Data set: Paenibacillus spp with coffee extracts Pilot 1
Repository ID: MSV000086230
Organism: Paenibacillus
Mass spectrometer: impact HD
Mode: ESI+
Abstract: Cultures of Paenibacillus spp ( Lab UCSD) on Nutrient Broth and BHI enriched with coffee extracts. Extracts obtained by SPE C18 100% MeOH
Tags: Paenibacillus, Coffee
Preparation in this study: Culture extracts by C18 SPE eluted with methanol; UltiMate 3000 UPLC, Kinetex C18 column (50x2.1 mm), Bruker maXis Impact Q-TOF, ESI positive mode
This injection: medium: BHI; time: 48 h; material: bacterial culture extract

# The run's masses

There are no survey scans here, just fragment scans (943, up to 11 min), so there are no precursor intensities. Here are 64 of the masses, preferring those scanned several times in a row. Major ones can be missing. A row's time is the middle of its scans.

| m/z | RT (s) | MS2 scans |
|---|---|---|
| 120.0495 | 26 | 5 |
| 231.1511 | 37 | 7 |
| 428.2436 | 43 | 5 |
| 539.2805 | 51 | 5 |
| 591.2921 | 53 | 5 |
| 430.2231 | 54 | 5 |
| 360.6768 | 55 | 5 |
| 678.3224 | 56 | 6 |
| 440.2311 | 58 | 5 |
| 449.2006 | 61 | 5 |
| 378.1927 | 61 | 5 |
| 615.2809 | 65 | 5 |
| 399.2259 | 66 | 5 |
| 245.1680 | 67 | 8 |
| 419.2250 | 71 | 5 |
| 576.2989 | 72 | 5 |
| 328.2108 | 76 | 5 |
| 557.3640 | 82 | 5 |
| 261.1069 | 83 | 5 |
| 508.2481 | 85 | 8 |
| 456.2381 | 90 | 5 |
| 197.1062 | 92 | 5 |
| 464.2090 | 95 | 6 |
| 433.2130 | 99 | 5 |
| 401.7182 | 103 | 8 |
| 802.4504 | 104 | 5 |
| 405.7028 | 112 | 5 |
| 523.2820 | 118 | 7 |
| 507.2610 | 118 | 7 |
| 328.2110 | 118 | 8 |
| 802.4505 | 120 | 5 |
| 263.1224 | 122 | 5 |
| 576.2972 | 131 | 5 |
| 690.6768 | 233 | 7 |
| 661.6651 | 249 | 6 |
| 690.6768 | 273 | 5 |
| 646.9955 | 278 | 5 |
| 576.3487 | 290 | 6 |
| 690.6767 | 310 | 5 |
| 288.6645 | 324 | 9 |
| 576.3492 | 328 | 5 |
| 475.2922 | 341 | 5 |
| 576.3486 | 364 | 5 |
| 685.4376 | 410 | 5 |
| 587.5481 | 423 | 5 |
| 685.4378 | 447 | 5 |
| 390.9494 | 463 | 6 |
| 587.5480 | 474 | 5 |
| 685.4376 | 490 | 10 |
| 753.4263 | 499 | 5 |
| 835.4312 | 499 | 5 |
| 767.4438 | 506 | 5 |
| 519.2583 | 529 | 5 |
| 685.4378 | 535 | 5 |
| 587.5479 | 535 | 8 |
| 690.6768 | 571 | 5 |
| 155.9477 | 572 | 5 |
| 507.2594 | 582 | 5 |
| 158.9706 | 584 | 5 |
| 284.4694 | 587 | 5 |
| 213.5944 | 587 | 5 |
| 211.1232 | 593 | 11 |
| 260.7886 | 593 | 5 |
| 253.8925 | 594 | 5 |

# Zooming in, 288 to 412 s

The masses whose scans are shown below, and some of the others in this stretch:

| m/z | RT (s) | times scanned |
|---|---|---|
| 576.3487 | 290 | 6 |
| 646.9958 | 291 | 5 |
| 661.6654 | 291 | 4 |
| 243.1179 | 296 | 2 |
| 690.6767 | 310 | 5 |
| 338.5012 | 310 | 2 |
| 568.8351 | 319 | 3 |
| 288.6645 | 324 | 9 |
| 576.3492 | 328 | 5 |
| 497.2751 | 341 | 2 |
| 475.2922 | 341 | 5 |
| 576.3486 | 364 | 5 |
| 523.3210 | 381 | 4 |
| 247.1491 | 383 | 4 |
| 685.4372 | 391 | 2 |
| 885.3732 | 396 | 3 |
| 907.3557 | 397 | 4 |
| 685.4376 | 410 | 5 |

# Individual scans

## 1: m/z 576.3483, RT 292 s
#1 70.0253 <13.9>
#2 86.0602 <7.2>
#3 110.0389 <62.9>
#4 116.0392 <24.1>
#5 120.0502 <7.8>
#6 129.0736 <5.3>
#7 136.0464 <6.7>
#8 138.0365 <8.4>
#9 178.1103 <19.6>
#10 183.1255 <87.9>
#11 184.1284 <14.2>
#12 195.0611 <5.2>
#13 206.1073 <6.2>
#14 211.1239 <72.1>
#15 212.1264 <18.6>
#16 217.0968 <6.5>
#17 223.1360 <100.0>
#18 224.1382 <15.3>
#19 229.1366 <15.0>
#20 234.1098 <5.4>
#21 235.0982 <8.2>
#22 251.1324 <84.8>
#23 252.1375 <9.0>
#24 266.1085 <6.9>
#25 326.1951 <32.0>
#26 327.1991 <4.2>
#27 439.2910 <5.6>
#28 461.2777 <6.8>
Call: Low-mass fragments fit 86.0602 C4H8NO+. Formula candidates: C31H50N3O5S+ 0.13.

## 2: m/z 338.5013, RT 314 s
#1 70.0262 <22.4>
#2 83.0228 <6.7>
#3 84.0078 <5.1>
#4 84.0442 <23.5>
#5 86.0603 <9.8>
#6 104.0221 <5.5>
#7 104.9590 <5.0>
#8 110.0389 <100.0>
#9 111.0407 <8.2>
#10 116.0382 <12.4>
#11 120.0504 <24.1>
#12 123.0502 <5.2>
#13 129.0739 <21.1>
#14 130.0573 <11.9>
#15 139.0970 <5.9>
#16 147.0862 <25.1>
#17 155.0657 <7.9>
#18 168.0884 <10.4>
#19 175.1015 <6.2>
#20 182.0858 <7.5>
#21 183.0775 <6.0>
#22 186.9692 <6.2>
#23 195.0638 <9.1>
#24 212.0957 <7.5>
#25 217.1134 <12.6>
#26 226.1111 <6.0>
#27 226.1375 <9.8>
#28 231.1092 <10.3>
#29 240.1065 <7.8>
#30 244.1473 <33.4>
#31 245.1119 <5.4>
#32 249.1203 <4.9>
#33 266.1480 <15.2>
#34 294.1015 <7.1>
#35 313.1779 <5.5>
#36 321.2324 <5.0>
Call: Low-mass fragments fit 86.0603 C4H8NO+, 84.0442 C4H6NO+, 84.0078 C3H2NO2+. Possible markers: 84.0442 (glutamate or glutamine fragment).

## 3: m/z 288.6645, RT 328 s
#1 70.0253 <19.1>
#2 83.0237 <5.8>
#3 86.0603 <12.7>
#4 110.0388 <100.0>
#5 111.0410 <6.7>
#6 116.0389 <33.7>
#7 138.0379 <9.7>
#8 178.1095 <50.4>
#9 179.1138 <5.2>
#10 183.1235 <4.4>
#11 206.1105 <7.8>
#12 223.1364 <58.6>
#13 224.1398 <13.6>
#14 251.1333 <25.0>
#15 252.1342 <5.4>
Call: Low-mass fragments fit 86.0603 C4H8NO+, 83.0237 C3H3N2O+.

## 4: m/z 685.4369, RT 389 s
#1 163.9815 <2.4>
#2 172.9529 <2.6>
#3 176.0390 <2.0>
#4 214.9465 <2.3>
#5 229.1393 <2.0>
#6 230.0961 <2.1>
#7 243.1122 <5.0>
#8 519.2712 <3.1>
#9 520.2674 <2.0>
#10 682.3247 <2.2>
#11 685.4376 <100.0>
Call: Ion formula C42H63NaO4P+; adduct and structure open. This ion alone may not settle the call.

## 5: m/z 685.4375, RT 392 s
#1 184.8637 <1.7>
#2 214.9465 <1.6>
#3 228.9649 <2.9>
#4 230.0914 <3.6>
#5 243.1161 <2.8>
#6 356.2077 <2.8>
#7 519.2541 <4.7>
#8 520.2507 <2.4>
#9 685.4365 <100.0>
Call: Tentative composition C42H63NaO4P+. This ion alone may not settle the call.

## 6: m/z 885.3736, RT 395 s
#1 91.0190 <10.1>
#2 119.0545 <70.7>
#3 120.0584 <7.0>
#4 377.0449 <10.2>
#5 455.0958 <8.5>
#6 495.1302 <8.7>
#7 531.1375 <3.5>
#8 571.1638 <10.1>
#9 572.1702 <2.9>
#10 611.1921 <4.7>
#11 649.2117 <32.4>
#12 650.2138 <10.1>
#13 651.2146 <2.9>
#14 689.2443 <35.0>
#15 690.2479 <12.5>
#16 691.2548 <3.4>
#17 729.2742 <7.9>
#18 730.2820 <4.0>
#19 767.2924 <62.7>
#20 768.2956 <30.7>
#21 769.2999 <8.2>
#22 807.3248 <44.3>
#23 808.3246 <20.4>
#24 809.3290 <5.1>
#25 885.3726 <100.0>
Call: Tentative composition C42H61O20+. This ion alone may not settle the call. Confidence 0.68.
Peak assignments:
  885.3726: C42H61O20+ precursor
  807.3248: C36H55O20+ (C6H6 lost)
  767.2924: C40H47O15+
  649.2117: C31H37O15+
  571.1638: C25H31O15+
  455.0958: C23H19O10+

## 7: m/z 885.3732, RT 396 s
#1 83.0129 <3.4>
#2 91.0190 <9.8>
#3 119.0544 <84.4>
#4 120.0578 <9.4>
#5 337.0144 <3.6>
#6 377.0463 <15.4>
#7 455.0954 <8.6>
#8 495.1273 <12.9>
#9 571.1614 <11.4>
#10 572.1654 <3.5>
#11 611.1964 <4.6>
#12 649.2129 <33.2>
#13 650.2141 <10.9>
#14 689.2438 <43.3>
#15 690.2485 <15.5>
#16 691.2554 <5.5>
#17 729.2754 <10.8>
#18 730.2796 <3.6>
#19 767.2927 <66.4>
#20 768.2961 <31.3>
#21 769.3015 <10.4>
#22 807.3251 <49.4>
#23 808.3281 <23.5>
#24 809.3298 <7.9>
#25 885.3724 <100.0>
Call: Tentative composition C42H61O20+. This ion alone may not settle the call.

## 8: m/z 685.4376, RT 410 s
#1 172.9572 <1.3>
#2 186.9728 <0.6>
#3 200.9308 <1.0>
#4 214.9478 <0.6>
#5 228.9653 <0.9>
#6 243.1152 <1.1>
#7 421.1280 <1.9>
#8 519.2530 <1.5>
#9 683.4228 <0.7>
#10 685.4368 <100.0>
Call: Tentative composition C42H63NaO4P+. This ion alone may not settle the call.

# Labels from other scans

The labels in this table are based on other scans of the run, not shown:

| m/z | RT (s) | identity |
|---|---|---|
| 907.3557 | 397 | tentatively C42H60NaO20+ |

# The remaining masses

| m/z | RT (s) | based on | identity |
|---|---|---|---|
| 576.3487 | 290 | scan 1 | unknown |
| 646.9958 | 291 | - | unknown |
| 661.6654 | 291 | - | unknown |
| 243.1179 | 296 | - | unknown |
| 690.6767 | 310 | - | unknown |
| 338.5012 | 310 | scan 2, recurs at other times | unknown (perhaps background, or a peak's tail) |
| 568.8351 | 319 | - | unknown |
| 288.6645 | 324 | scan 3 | unknown |
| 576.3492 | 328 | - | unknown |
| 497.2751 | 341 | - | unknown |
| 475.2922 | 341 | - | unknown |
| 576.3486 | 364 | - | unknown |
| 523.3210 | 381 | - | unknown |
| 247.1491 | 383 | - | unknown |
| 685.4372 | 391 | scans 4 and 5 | probably C42H63NaO4P+ |
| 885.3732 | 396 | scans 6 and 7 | tentatively C42H61O20+ |
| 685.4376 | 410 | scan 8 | tentatively C42H63NaO4P+ |